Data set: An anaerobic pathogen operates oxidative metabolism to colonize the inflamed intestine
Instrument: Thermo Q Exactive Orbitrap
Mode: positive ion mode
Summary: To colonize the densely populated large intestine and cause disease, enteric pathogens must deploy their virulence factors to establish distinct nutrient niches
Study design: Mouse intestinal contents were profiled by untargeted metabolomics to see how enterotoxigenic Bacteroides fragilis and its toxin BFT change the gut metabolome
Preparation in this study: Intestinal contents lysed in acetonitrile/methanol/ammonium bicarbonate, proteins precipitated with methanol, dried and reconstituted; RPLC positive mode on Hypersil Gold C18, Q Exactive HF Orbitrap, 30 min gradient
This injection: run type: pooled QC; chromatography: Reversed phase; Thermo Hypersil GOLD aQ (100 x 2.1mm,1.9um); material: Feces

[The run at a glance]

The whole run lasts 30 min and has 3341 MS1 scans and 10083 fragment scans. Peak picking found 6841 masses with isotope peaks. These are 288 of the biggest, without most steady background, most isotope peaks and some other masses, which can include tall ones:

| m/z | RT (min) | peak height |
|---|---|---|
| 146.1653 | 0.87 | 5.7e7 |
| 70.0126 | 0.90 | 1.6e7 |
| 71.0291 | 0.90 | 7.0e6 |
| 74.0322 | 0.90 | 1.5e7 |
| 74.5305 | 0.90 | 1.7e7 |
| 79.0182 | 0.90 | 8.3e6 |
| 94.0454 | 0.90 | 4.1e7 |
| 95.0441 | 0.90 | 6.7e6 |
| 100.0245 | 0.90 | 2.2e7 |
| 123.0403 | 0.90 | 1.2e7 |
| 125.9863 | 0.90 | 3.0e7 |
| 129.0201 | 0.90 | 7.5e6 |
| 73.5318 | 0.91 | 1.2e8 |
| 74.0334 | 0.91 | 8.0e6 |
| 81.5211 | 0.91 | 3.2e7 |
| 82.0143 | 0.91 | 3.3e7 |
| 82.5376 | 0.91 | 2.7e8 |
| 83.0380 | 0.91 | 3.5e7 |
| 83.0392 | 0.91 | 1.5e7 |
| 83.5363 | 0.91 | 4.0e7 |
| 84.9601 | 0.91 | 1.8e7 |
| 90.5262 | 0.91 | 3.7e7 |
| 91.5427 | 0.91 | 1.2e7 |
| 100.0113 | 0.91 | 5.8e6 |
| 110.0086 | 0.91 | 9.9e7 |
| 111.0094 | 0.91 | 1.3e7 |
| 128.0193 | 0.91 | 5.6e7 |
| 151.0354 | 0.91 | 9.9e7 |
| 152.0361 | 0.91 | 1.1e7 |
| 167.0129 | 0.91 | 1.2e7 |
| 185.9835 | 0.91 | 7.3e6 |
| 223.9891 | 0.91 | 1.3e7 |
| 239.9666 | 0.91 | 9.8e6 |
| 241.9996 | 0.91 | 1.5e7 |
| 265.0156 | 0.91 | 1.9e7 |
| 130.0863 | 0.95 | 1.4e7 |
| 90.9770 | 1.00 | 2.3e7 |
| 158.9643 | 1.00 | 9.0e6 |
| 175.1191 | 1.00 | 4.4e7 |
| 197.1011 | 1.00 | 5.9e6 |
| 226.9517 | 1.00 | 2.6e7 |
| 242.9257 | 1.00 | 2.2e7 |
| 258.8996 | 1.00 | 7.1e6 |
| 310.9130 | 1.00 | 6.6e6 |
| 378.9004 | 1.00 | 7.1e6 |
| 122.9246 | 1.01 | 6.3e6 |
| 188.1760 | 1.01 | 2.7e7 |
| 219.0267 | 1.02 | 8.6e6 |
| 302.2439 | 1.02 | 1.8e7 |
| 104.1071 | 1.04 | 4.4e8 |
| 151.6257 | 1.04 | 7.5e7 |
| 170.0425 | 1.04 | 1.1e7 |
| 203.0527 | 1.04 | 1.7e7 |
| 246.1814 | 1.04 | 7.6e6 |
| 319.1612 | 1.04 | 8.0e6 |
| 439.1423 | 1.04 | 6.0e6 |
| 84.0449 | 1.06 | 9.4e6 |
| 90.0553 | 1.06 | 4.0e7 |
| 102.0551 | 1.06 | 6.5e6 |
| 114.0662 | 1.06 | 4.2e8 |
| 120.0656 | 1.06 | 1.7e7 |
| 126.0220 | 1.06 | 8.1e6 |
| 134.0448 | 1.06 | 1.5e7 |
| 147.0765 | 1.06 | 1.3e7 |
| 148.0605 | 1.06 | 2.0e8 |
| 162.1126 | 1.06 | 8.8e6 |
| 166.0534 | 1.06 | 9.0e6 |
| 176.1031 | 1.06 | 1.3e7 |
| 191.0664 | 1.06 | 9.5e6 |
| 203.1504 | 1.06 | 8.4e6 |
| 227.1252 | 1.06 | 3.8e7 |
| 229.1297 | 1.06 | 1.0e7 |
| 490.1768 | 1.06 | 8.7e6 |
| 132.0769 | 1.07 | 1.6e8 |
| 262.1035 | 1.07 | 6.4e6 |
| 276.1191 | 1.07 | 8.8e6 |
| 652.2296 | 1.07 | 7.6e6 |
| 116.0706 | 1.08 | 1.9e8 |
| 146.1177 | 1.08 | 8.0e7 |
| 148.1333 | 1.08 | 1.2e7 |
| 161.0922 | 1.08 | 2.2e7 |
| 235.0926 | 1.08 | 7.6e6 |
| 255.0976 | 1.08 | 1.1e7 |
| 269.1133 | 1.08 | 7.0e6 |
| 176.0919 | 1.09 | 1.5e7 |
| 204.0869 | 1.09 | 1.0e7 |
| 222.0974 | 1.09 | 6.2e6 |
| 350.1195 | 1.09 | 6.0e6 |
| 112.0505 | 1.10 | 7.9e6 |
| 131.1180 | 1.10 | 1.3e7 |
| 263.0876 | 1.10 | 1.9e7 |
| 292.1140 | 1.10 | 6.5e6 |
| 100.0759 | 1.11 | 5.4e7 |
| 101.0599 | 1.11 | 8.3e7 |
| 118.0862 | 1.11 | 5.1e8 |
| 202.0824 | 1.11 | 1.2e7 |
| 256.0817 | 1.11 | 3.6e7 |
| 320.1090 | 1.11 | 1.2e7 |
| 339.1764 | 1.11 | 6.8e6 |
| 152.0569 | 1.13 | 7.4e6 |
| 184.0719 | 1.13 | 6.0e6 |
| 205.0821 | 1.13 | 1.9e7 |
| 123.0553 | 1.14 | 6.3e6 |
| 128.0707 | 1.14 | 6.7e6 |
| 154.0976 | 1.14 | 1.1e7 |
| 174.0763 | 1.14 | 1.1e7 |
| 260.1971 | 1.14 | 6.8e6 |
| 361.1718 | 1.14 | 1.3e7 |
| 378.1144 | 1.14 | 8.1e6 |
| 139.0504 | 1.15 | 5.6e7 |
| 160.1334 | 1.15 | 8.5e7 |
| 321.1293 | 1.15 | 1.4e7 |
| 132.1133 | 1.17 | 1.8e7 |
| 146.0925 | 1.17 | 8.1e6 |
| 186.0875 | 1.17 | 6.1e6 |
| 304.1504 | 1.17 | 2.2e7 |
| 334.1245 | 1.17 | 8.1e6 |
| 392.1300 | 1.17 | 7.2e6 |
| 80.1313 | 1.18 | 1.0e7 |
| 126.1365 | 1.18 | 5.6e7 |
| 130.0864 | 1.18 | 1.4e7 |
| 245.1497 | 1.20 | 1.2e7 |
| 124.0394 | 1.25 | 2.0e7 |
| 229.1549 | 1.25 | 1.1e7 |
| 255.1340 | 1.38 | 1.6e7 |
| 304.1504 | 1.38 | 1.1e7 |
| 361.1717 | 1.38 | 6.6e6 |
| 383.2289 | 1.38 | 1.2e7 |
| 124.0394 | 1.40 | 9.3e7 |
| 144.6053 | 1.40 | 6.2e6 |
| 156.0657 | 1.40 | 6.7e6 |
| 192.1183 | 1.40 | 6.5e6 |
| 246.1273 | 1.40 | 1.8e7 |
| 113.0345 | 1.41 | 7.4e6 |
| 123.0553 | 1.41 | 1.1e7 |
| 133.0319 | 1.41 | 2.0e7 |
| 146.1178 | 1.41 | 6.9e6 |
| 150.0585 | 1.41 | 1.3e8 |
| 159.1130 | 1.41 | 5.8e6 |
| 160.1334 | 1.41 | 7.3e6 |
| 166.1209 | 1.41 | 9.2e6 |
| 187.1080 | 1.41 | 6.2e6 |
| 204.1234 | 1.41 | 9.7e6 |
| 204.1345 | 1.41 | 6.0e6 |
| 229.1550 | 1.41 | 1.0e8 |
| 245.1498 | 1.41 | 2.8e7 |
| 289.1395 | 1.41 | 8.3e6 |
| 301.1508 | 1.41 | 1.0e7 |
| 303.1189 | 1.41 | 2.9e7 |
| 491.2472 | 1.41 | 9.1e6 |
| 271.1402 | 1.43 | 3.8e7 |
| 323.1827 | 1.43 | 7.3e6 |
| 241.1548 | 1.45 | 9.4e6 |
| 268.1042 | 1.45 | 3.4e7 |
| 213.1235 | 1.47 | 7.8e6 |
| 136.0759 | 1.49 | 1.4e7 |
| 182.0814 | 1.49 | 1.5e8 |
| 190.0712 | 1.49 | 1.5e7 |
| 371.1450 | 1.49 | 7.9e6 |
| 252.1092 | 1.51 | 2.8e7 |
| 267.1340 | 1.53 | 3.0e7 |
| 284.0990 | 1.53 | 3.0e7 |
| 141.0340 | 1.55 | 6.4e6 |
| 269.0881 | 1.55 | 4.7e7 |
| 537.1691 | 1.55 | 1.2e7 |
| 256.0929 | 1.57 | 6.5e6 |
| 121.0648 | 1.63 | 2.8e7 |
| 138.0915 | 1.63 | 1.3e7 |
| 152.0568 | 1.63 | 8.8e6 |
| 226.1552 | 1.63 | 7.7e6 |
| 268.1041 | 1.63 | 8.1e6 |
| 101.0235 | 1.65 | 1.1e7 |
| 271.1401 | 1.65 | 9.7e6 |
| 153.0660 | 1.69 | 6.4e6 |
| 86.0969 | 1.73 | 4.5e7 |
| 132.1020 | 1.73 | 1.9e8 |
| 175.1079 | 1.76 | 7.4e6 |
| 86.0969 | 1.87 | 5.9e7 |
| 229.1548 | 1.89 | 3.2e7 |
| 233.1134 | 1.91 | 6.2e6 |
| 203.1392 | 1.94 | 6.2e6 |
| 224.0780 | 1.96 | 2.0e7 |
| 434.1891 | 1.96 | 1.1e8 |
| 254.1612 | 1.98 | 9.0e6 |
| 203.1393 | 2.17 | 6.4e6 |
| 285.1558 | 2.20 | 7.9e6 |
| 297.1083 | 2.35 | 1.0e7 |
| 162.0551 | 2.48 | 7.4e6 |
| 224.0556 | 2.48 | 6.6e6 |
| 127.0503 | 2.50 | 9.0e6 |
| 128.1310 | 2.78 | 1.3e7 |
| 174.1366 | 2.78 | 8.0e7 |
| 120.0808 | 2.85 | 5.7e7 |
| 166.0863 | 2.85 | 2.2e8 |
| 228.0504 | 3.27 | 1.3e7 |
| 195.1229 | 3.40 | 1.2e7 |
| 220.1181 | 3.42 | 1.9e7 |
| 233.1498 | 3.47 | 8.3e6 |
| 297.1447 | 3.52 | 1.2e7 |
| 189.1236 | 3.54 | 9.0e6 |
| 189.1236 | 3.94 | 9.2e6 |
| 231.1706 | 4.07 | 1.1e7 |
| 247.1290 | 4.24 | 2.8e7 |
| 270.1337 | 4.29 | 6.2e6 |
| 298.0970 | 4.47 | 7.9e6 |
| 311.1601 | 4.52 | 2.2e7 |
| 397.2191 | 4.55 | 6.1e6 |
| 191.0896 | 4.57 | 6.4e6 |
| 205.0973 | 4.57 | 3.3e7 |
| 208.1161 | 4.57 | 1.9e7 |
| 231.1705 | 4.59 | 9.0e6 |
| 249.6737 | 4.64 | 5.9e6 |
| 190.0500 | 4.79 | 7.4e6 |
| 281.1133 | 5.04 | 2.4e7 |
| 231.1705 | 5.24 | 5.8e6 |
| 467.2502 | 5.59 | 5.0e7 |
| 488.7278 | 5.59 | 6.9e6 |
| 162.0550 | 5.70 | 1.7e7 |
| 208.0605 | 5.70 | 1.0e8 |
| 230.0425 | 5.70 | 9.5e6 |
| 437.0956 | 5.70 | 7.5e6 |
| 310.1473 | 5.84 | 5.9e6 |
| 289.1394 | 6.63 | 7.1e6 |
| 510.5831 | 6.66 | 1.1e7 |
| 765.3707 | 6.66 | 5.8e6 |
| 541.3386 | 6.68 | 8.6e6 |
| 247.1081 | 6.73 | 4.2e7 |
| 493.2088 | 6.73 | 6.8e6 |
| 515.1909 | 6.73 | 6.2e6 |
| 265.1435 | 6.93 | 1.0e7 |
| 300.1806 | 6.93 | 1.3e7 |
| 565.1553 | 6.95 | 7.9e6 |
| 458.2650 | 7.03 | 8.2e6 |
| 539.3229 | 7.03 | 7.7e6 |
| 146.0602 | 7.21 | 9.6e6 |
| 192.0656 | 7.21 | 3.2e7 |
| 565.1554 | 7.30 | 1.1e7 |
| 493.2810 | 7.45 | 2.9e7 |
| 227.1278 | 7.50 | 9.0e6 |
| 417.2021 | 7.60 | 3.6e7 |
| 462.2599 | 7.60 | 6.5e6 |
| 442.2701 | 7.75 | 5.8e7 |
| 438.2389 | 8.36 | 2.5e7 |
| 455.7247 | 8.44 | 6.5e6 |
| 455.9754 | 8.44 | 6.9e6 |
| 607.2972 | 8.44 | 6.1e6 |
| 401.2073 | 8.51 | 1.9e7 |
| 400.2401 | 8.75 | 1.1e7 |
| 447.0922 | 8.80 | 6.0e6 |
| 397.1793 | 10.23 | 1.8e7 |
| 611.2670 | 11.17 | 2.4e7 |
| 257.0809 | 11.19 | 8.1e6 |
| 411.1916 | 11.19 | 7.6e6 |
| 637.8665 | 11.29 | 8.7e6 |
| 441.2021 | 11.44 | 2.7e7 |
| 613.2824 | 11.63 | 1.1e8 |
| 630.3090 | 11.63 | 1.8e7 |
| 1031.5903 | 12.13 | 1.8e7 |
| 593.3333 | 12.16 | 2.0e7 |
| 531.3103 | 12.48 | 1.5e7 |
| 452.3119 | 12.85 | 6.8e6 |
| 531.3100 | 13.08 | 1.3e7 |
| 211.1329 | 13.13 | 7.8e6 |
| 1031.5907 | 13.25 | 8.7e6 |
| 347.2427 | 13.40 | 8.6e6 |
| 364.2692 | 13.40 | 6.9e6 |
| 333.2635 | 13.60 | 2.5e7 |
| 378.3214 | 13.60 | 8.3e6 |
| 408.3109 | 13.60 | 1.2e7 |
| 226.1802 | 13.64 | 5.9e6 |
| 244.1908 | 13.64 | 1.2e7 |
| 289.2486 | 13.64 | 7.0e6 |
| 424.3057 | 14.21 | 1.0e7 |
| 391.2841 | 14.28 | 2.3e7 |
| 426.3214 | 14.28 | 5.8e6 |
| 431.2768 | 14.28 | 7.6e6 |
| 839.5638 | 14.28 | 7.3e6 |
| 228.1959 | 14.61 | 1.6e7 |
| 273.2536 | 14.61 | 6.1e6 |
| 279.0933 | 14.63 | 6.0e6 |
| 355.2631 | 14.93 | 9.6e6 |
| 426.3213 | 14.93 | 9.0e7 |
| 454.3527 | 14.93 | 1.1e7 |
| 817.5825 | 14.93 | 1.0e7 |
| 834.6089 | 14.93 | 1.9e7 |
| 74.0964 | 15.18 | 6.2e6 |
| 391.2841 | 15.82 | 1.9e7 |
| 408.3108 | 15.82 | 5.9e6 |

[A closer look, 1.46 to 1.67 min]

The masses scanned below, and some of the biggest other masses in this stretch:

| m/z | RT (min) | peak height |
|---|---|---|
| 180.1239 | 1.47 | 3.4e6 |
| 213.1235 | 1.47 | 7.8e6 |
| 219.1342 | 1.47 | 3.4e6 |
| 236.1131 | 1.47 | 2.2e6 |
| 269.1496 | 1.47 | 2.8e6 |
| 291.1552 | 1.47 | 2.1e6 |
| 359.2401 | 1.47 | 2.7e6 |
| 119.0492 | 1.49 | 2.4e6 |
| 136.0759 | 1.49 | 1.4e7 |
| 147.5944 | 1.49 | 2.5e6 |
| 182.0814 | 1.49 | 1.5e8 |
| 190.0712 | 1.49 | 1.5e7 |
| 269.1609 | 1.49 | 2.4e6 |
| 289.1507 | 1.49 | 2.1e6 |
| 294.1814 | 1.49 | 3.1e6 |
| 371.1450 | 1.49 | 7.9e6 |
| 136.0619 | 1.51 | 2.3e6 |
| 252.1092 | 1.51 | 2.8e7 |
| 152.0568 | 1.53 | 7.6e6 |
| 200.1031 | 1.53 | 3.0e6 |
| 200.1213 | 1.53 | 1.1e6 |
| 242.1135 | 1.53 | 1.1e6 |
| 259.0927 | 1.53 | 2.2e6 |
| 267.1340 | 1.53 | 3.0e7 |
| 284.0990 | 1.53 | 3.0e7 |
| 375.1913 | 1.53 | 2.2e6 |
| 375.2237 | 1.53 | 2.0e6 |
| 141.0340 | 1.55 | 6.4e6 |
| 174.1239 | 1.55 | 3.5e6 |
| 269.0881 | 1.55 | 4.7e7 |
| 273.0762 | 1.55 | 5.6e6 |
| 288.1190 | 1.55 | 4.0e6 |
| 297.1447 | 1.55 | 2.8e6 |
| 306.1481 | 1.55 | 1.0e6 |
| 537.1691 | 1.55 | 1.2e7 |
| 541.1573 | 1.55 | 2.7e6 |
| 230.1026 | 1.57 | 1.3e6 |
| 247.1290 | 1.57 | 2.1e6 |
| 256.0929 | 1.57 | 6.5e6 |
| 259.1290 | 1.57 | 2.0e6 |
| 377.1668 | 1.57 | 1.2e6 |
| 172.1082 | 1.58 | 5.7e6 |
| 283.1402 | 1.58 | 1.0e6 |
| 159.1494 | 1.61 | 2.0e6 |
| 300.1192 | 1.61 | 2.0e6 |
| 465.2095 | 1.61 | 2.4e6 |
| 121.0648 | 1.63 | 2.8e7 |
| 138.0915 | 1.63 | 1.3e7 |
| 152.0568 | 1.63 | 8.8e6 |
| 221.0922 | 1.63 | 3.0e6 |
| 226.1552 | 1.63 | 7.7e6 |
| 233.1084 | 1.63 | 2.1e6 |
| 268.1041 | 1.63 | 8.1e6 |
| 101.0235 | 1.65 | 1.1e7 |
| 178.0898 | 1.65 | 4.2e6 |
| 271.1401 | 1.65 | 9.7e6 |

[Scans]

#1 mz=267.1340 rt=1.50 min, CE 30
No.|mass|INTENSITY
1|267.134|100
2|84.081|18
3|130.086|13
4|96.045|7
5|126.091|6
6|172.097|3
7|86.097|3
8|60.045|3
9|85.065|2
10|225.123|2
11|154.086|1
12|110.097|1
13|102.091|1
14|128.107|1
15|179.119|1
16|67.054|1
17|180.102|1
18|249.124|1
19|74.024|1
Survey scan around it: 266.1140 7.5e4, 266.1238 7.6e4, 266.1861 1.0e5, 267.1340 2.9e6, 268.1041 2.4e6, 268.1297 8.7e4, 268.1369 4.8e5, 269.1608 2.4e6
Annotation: Likely formula C13H18N2O4 ([M+H]+, ion C13H19N2O4+).
Assigned peaks: m/z 267.134 precursor; m/z 225.123 C11H17N2O3+; m/z 172.097 C8H14NO3+; m/z 154.086 C8H12NO2+; m/z 130.086 C6H12NO2+; m/z 128.107 C7H14NO+; m/z 126.091 C7H12NO+; m/z 110.097 C7H12N+; m/z 102.091 C5H12NO+; m/z 96.045 C5H6NO+; m/z 86.097 C5H12N+; m/z 85.065 C5H9O+; m/z 84.081 C5H10N+; m/z 60.045 C2H6NO+
Candidates for C13H18N2O4 [M+H]+, with the chance of each: CC(=O)NC(CCCCn1ccc(=O)cc1)C(=O)O (in silico): 0.12; CC(=O)NC(CCCC[n+]1cccc(O)c1)C(=O)[O-] (in silico): 0.03; not listed: 0.85

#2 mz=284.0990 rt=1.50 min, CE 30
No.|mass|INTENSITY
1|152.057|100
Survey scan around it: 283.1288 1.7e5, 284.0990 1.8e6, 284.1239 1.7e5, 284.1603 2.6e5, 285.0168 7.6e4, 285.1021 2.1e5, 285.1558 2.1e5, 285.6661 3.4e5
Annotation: Composition C10H14N5O5+; not identified further. A better scan would help confirm this.
Assigned peaks: m/z 152.057 C5H6N5O+
Candidates for C10H13N5O5 [M+H]+, with the chance of each: Guanosine, Nc1nc2c(ncn2C2OC(CO)C(O)C2O)c(=O)[nH]1: 0.32; Crotonoside, Nc1nc(O)nc2c1ncn2C1OC(CO)C(O)C1O: 0.04; not listed: 0.64

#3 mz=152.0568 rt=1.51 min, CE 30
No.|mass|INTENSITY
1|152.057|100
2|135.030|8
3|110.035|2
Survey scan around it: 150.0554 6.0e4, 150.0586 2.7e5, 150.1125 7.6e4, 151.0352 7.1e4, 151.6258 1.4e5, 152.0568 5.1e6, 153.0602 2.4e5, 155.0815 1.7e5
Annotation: Elutes with scan 2, whose fragments include this mass, so it may be a piece broken off in the ion source. Without that clue: Composition C5H6N5O+; not identified further. Likely class: Imidazopyrimidines.
Assigned peaks: m/z 152.057 precursor; m/z 135.030 C5H3N4O+; m/z 110.035 C4H4N3O+

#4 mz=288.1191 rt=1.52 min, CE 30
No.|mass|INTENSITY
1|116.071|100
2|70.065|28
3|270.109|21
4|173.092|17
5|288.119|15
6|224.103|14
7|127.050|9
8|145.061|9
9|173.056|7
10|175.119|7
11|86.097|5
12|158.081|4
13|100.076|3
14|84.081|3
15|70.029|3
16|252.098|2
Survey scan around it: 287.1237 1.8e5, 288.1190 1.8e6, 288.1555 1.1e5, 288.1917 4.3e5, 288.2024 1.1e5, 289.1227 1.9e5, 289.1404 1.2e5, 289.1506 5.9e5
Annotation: Likely formula C11H17N3O6 ([M+H]+, ion C11H18N3O6+).
Assigned peaks: m/z 288.119 precursor; m/z 270.109 C11H16N3O5+; m/z 224.103 C10H14N3O3+; m/z 173.092 C7H13N2O3+; m/z 173.056 C6H9N2O4+; m/z 158.081 C7H12NO3+; m/z 145.061 C5H9N2O3+; m/z 127.050 C5H7N2O2+; m/z 116.071 C5H10NO2+; m/z 86.097 C5H12N+; m/z 70.065 C4H8N+
Candidates for C11H17N3O6 [M+H]+, with the chance of each: Asp-Gly-Pro, NC(CC(=O)O)C(=O)NCC(=O)N1CCCC1C(=O)O: 0.27; NC(CC(=O)NCC(=O)N1CCCC1C(=O)O)C(=O)O (in silico): 0.09; not listed: 0.64

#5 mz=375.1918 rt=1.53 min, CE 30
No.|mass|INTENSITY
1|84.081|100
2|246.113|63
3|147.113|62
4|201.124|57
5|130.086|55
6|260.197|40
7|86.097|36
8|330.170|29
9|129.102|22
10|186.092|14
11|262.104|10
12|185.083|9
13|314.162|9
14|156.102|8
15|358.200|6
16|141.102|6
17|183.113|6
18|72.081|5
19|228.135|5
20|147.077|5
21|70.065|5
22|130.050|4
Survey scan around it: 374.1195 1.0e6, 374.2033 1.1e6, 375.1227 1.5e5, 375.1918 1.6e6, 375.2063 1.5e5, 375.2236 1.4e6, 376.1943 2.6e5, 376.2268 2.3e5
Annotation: Candidate ion formulas, none certain: C20H27N2O5+ 0.64. If right, neutral C20H26N2O5, [M+H]+. Assuming C20H27N2O5+: assigned product ions: 330.170 C19H24NO4+, 246.113 C14H16NO3+, 201.124 C9H17N2O3+, 186.092 C12H12NO+, 183.113 C9H15N2O2+, 156.102 C8H14NO2+, 147.113 C6H15N2O2+, 147.077 C5H11N2O3+, 141.102 C7H13N2O+, 130.086 C6H12NO2+, 130.050 C5H8NO3+, 129.102 C6H13N2O+, 86.097 C5H12N+, 84.081 C5H10N+, 72.081 C4H10N+, 70.065 C4H8N+. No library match. The spectrum may be mixed.

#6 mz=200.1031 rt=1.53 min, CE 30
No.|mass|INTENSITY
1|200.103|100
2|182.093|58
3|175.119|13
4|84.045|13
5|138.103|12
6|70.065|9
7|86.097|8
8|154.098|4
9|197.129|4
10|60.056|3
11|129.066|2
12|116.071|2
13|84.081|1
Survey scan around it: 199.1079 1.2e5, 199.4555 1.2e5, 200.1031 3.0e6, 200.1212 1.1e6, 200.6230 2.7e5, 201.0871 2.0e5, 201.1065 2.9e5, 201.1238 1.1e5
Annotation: Composition C8H14N3O3+; not identified further.
Assigned peaks: m/z 200.103 precursor; m/z 182.093 C8H12N3O2+; m/z 154.098 C7H12N3O+; m/z 138.103 C7H12N3+; m/z 129.066 C5H9N2O2+; m/z 86.097 C5H12N+; m/z 84.045 C4H6NO+; m/z 70.065 C4H8N+

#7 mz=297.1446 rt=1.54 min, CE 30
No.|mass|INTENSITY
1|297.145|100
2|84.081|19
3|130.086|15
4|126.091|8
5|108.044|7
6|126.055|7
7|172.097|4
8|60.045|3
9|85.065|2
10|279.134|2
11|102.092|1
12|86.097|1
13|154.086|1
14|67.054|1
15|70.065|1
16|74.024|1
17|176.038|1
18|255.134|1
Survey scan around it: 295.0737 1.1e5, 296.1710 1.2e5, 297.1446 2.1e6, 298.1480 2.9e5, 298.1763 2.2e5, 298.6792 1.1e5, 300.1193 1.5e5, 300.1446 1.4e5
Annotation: Composition C14H21N2O5+; not identified further. Likely class: Carboxylic acids and derivatives.
Assigned peaks: m/z 297.145 precursor; m/z 279.134 C14H19N2O4+; m/z 172.097 C8H14NO3+; m/z 154.086 C8H12NO2+; m/z 130.086 C6H12NO2+; m/z 126.091 C7H12NO+; m/z 126.055 C6H8NO2+; m/z 108.044 C6H6NO+; m/z 102.092 C5H12NO+; m/z 86.097 C5H12N+; m/z 85.065 C5H9O+; m/z 84.081 C5H10N+; m/z 67.054 C5H7+; m/z 60.045 C2H6NO+
Candidates, with the chance of each: CC(=O)NC(CCCC[n+]1ccc(CO)c(O)c1)C(=O)O as [M]+: 0.10; CC(=O)NC(CCCC[n+]1cc(O)cc(CO)c1)C(=O)O as [M]+: 0.08; CC(=O)NC(CCCC[n+]1cc([O-])ccc1CO)C(=O)O as [M]+: 0.07; not listed: 0.75

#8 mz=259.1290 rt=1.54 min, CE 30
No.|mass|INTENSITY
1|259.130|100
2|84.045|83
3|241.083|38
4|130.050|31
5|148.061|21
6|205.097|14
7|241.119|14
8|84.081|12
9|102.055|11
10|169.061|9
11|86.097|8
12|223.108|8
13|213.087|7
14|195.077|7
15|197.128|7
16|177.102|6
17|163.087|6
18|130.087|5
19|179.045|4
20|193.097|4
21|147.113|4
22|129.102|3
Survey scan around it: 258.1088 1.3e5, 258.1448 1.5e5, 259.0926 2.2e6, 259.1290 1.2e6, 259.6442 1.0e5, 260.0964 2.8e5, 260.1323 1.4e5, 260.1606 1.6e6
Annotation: Likely formula C11H18N2O5 ([M+H]+, ion C11H19N2O5+). Likely class: Carboxylic acids and derivatives.
Assigned peaks: m/z 259.130 precursor; m/z 241.119 C11H17N2O4+; m/z 223.108 C11H15N2O3+; m/z 213.087 C9H13N2O4+; m/z 205.097 C11H13N2O2+; m/z 197.128 C10H17N2O2+; m/z 195.077 C9H11N2O3+; m/z 193.097 C10H13N2O2+; m/z 179.045 C8H7N2O3+; m/z 177.102 C10H13N2O+; m/z 169.061 C7H9N2O3+; m/z 163.087 C9H11N2O+; m/z 148.061 C5H10NO4+; m/z 147.113 C6H15N2O2+; m/z 130.087 C6H12NO2+; m/z 130.050 C5H8NO3+; m/z 129.102 C6H13N2O+; m/z 102.055 C4H8NO2+; m/z 86.097 C5H12N+; m/z 84.081 C5H10N+; m/z 84.045 C4H6NO+

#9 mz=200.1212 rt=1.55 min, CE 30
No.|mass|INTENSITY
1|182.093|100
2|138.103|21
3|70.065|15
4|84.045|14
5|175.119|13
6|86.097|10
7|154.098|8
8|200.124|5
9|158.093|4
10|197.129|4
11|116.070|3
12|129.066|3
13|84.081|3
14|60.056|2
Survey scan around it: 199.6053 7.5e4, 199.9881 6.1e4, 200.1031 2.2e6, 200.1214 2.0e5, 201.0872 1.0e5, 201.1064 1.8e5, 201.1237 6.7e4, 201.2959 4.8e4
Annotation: By mass alone: 138.103 C7H12N3+, 86.097 C5H12N+, 70.065 C4H8N+. Commonly read as 70.065 (proline immonium), though other structures fit. No confident formula. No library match. The spectrum may be mixed.

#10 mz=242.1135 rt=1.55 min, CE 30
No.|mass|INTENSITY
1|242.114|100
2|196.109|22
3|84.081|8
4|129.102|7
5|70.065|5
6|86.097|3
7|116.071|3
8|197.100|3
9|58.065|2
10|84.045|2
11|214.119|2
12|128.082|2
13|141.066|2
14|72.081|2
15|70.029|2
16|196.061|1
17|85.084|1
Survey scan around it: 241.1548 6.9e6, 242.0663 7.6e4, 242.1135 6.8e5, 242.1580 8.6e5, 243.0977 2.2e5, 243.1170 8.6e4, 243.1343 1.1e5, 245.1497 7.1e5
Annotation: Composition C10H16N3O4+; not identified further.
Assigned peaks: m/z 242.114 precursor; m/z 214.119 C9H16N3O3+; m/z 196.109 C9H14N3O2+; m/z 196.061 C9H10NO4+; m/z 141.066 C6H9N2O2+; m/z 129.102 C6H13N2O+; m/z 128.082 C5H10N3O+; m/z 116.071 C5H10NO2+; m/z 86.097 C5H12N+; m/z 84.081 C5H10N+; m/z 84.045 C4H6NO+; m/z 72.081 C4H10N+; m/z 70.065 C4H8N+; m/z 70.029 C3H4NO+; m/z 58.065 C3H8N+
Candidates for C10H15N3O4 [M+H]+, with the chance of each: 2-imino-3-methylene-5-(carboxy-threoninyl)pyrrolidine, C=C1CC(C(=O)NC(C(=O)O)C(C)O)NC1=N: 0.10; not listed: 0.90

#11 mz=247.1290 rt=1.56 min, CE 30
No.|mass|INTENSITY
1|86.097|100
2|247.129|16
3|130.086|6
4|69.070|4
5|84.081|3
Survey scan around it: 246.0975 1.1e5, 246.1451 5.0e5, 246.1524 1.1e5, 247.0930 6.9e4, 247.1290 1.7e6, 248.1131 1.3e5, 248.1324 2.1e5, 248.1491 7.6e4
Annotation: Likely formula C10H18N2O5 ([M+H]+, ion C10H19N2O5+). Likely class: Carboxylic acids and derivatives.
Assigned peaks: m/z 247.129 precursor; m/z 130.086 C6H12NO2+; m/z 86.097 C5H12N+
Candidates for C10H18N2O5 [M+H]+, with the chance of each: Ile-Asp, CCC(C)C(N)C(=O)NC(CC(=O)O)C(=O)O: 0.14; Leu-Asp, CC(C)CC(N)C(=O)NC(CC(=O)O)C(=O)O: 0.12; Asp-Ile, CCC(C)C(NC(=O)C(N)CC(=O)O)C(=O)O: 0.03; not listed: 0.71

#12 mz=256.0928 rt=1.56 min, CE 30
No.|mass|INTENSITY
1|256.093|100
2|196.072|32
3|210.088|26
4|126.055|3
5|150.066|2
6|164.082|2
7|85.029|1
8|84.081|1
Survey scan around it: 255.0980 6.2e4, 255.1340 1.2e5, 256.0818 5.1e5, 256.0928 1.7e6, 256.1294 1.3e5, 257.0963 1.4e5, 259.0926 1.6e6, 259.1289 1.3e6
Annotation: Composition C10H14N3O5+; not identified further.
Assigned peaks: m/z 256.093 precursor; m/z 210.088 C9H12N3O3+; m/z 196.072 C8H10N3O3+; m/z 164.082 C8H10N3O+; m/z 150.066 C7H8N3O+; m/z 126.055 C6H8NO2+; m/z 85.029 C4H5O2+

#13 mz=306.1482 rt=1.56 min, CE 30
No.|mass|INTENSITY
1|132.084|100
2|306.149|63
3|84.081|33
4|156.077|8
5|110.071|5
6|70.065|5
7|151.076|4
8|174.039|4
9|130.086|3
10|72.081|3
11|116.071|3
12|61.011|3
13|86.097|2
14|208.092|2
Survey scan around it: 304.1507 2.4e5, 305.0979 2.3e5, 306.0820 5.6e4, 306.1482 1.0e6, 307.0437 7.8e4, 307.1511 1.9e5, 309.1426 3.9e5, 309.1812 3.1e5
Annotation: Candidate ion formulas, none certain: C12H24N3O4S+ 0.70. If right, neutral C12H23N3O4S, [M+H]+. Assuming C12H24N3O4S+: assigned ions: 156.077 C6H10N3O2+, 132.084 C6H14NS+, 110.071 C5H8N3+, 84.081 C5H10N+, 70.065 C4H8N+. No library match.

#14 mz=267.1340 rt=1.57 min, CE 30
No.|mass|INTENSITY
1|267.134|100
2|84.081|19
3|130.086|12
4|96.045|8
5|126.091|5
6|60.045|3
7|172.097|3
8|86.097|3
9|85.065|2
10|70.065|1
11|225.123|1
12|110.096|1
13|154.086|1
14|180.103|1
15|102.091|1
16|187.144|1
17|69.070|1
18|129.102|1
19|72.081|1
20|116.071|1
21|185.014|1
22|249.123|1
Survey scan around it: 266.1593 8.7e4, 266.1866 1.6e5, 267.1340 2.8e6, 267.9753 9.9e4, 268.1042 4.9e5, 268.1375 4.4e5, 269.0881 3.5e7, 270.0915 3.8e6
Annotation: Likely formula C13H18N2O4 ([M+H]+, ion C13H19N2O4+). Likely class: Carboxylic acids and derivatives.
Assigned peaks: m/z 267.134 precursor; m/z 225.123 C11H17N2O3+; m/z 180.103 C10H14NO2+; m/z 172.097 C8H14NO3+; m/z 154.086 C8H12NO2+; m/z 130.086 C6H12NO2+; m/z 126.091 C7H12NO+; m/z 110.096 C7H12N+; m/z 96.045 C5H6NO+; m/z 86.097 C5H12N+; m/z 85.065 C5H9O+; m/z 84.081 C5H10N+; m/z 70.065 C4H8N+; m/z 60.045 C2H6NO+
Candidates for C13H18N2O4 [M+H]+, with the chance of each: CC(=O)NC(CCCCn1ccc(=O)cc1)C(=O)O (in silico): 0.12; CC(=O)NC(CCCC[n+]1cccc(O)c1)C(=O)[O-] (in silico): 0.03; not listed: 0.85

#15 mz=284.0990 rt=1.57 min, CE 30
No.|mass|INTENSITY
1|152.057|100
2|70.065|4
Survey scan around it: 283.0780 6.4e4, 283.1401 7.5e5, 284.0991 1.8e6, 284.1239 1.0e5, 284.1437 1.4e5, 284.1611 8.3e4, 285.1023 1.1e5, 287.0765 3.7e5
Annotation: Composition C10H14N5O5+; not identified further.
Assigned peaks: m/z 152.057 C5H6N5O+
Candidates for C10H13N5O5 [M+H]+, with the chance of each: Guanosine, Nc1nc2c(ncn2C2OC(CO)C(O)C2O)c(=O)[nH]1: 0.36; Crotonoside, Nc1nc(O)nc2c1ncn2C1OC(CO)C(O)C1O: 0.04; not listed: 0.60

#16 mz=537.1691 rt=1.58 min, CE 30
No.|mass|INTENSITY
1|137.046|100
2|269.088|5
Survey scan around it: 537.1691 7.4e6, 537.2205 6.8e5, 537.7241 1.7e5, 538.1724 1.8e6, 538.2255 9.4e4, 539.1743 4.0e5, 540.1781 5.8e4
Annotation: Composition C20H25N8O10+; not identified further.
Assigned peaks: m/z 269.088 C10H13N4O5+; m/z 137.046 C5H5N4O+

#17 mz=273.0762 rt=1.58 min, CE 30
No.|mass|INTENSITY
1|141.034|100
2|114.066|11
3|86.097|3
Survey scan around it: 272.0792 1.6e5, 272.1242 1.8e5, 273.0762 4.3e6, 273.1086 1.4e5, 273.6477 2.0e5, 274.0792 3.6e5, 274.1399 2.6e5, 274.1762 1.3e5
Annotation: Mass differences fit C5H8O4 to 141.034. By mass alone: 114.066 C4H8N3O+. Candidate ion formulas, none certain: C7H19N2O5P2+ 0.12. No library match.

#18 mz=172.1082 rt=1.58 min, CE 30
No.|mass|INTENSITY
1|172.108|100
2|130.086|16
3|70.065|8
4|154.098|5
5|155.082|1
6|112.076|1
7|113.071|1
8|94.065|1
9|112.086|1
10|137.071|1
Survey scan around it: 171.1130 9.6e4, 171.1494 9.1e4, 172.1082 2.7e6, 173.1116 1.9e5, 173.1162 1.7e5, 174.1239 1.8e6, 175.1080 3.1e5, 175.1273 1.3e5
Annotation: Likely formula C7H13N3O2 ([M+H]+, ion C7H14N3O2+).
Assigned peaks: m/z 172.108 precursor; m/z 155.082 C7H11N2O2+; m/z 154.098 C7H12N3O+; m/z 137.071 C7H9N2O+; m/z 130.086 C6H12NO2+; m/z 113.071 C5H9N2O+; m/z 112.076 C6H10NO+; m/z 94.065 C6H8N+; m/z 70.065 C4H8N+
Candidates for C7H13N3O2 [M+H]+, with the chance of each: 2-(1-carbamimidoylpyrrolidin-2-yl)acetic acid, N=C(N)N1CCCC1CC(=O)O: 0.50; not listed: 0.50

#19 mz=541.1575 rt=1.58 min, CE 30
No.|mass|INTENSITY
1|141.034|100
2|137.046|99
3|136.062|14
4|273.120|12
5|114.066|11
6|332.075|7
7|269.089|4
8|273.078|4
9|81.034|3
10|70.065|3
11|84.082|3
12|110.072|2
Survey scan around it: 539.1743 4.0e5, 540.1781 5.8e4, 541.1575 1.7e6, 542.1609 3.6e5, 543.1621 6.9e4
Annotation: By mass alone: 137.046 C5H5N4O+, 136.062 C5H6N5+, 114.066 C4H8N3O+. No confident formula. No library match.

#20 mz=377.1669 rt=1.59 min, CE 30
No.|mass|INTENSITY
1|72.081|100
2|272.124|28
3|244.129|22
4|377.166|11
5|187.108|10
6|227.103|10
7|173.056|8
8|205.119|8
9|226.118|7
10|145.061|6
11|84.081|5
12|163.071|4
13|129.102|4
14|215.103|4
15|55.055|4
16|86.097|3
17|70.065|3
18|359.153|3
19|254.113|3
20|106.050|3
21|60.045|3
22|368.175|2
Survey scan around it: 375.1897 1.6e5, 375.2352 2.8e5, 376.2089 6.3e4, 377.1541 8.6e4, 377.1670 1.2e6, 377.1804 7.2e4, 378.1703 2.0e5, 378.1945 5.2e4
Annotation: Likely formula C14H24N4O8 ([M+H]+, ion C14H25N4O8+).
Assigned peaks: m/z 377.166 precursor; m/z 272.124 C11H18N3O5+; m/z 244.129 C10H18N3O4+; m/z 227.103 C10H15N2O4+; m/z 226.118 C10H16N3O3+; m/z 205.119 C8H17N2O4+; m/z 187.108 C8H15N2O3+; m/z 173.056 C6H9N2O4+; m/z 163.071 C5H11N2O4+; m/z 145.061 C5H9N2O3+; m/z 84.081 C5H10N+; m/z 72.081 C4H10N+

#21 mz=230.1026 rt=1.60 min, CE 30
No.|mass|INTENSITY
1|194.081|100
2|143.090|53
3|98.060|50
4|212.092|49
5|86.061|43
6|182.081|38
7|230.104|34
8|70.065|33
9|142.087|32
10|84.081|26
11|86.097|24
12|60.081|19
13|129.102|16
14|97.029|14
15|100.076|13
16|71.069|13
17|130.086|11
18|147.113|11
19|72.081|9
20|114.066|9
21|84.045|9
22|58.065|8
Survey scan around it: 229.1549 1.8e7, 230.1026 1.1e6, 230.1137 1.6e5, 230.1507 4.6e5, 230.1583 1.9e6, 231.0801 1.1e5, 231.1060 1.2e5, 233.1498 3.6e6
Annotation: Best ion formula, uncertain: C10H16NO5+. The spectrum may be mixed.
Assigned peaks: m/z 230.104 precursor; m/z 212.092 C10H14NO4+; m/z 194.081 C10H12NO3+; m/z 182.081 C9H12NO3+; m/z 142.087 C7H12NO2+; m/z 130.086 C6H12NO2+; m/z 100.076 C5H10NO+; m/z 98.060 C5H8NO+; m/z 97.029 C5H5O2+; m/z 86.097 C5H12N+; m/z 86.061 C4H8NO+; m/z 84.081 C5H10N+; m/z 84.045 C4H6NO+; m/z 72.081 C4H10N+; m/z 70.065 C4H8N+; m/z 60.081 C3H10N+; m/z 58.065 C3H8N+

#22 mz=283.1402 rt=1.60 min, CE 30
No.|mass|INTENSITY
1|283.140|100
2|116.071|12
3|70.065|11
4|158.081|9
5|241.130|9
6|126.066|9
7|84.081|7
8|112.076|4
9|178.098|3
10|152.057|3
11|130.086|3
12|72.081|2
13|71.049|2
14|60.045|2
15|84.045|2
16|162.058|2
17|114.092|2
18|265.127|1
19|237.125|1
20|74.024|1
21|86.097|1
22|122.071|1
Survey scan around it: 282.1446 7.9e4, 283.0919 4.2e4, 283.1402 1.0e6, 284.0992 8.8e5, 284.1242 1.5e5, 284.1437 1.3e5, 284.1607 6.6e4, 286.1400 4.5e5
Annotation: Likely formula C12H18N4O4 ([M+H]+, ion C12H19N4O4+). Likely class: Carboxylic acids and derivatives.
Assigned peaks: m/z 283.140 precursor; m/z 241.130 C10H17N4O3+; m/z 178.098 C9H12N3O+; m/z 158.081 C7H12NO3+; m/z 130.086 C6H12NO2+; m/z 126.066 C5H8N3O+; m/z 122.071 C6H8N3+; m/z 116.071 C5H10NO2+; m/z 114.092 C6H12NO+; m/z 112.076 C6H10NO+; m/z 86.097 C5H12N+; m/z 84.081 C5H10N+; m/z 84.045 C4H6NO+; m/z 74.024 C2H4NO2+; m/z 72.081 C4H10N+; m/z 71.049 C4H7O+; m/z 70.065 C4H8N+; m/z 60.045 C2H6NO+

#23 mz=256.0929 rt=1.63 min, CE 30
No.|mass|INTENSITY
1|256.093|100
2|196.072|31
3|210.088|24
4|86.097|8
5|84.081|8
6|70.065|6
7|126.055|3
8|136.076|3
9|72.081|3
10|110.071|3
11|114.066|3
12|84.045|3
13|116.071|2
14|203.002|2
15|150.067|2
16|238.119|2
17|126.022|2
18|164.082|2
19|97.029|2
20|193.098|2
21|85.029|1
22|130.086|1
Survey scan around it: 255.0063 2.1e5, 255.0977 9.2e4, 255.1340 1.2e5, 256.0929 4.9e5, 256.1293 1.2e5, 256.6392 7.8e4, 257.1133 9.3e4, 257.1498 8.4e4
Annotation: Composition C10H14N3O5+; not identified further. Likely class: Carboxylic acids and derivatives.
Assigned peaks: m/z 256.093 precursor; m/z 210.088 C9H12N3O3+; m/z 196.072 C8H10N3O3+; m/z 164.082 C8H10N3O+; m/z 150.067 C7H8N3O+; m/z 136.076 C8H10NO+; m/z 130.086 C6H12NO2+; m/z 126.055 C6H8NO2+; m/z 116.071 C5H10NO2+; m/z 114.066 C4H8N3O+; m/z 110.071 C5H8N3+; m/z 97.029 C5H5O2+; m/z 85.029 C4H5O2+; m/z 84.081 C5H10N+; m/z 84.045 C4H6NO+; m/z 72.081 C4H10N+; m/z 70.065 C4H8N+

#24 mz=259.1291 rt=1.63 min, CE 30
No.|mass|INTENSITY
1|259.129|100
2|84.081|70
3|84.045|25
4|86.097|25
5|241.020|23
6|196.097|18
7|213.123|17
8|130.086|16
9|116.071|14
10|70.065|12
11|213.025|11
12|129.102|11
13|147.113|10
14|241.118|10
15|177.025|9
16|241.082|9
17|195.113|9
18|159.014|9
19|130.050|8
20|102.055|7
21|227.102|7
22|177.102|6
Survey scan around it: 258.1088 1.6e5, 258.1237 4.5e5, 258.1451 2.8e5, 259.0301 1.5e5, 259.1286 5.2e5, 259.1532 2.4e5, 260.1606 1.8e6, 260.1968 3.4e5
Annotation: Likely formula C11H18N2O5 ([M+H]+, ion C11H19N2O5+).
Assigned peaks: m/z 259.129 precursor; m/z 241.118 C11H17N2O4+; m/z 227.102 C10H15N2O4+; m/z 213.123 C10H17N2O3+; m/z 196.097 C10H14NO3+; m/z 195.113 C10H15N2O2+; m/z 177.102 C10H13N2O+; m/z 147.113 C6H15N2O2+; m/z 130.086 C6H12NO2+; m/z 130.050 C5H8NO3+; m/z 129.102 C6H13N2O+; m/z 116.071 C5H10NO2+; m/z 102.055 C4H8NO2+; m/z 86.097 C5H12N+; m/z 84.081 C5H10N+; m/z 84.045 C4H6NO+; m/z 70.065 C4H8N+

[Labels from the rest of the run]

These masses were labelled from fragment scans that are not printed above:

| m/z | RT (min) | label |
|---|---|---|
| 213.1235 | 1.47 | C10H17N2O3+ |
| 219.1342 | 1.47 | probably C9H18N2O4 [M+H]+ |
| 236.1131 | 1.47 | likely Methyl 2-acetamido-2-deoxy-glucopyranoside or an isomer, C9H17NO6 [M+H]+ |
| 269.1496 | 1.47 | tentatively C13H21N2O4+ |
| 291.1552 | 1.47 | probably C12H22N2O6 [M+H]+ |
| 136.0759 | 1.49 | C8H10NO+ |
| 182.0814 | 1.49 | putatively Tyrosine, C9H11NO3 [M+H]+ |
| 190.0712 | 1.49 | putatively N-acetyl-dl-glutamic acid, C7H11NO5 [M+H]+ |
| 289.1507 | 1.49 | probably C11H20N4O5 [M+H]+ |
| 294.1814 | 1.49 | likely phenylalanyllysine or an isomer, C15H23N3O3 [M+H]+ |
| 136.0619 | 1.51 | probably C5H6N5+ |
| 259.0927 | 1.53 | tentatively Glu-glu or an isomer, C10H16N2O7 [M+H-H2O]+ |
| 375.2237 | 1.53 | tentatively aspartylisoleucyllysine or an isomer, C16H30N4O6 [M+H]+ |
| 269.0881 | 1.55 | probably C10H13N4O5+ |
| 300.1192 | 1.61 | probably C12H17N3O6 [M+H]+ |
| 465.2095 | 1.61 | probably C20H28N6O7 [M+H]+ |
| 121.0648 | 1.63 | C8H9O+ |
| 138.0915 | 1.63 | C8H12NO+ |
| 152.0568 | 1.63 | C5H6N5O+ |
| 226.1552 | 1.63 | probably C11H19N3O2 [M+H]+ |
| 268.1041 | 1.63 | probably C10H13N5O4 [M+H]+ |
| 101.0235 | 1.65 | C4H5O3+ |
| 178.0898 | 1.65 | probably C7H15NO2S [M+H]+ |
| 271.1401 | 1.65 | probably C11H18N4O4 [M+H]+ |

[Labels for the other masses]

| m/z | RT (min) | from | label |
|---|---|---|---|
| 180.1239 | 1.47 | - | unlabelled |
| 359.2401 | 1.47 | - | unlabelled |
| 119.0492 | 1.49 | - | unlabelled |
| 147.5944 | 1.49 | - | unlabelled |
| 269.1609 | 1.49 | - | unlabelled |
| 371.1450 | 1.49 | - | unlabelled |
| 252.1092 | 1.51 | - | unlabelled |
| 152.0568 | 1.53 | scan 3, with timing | C5H6N5O+, probably an in-source fragment of the molecule that gives 284.0990 (C10H14N5O5+) |
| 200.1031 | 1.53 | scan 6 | C8H14N3O3+ |
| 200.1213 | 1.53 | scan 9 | unlabelled |
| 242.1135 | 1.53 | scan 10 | C10H16N3O4+ |
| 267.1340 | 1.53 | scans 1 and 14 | probably C13H18N2O4 [M+H]+ |
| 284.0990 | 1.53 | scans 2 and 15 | probably C10H14N5O5+ |
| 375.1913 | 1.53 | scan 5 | unlabelled |
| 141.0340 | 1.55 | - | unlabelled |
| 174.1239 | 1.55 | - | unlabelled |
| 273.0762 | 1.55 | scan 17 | unlabelled |
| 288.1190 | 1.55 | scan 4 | probably C11H17N3O6 [M+H]+ |
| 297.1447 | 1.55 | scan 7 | C14H21N2O5+ |
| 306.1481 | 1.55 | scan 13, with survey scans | probably an isotope peak of 304.1504 |
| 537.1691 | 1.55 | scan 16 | C20H25N8O10+ |
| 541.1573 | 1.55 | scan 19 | unlabelled |
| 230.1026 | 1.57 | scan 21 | tentatively C10H16NO5+ (the spectrum may be mixed) |
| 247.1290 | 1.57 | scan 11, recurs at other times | probably C10H18N2O5 [M+H]+ (perhaps background, or a peak's tail) |
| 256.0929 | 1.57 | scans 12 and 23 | C10H14N3O5+ |
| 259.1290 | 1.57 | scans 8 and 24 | probably C11H18N2O5 [M+H]+ |
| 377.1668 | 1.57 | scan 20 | probably C14H24N4O8 [M+H]+ |
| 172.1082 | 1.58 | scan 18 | probably C7H13N3O2 [M+H]+ |
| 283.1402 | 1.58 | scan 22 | probably C12H18N4O4 [M+H]+ |
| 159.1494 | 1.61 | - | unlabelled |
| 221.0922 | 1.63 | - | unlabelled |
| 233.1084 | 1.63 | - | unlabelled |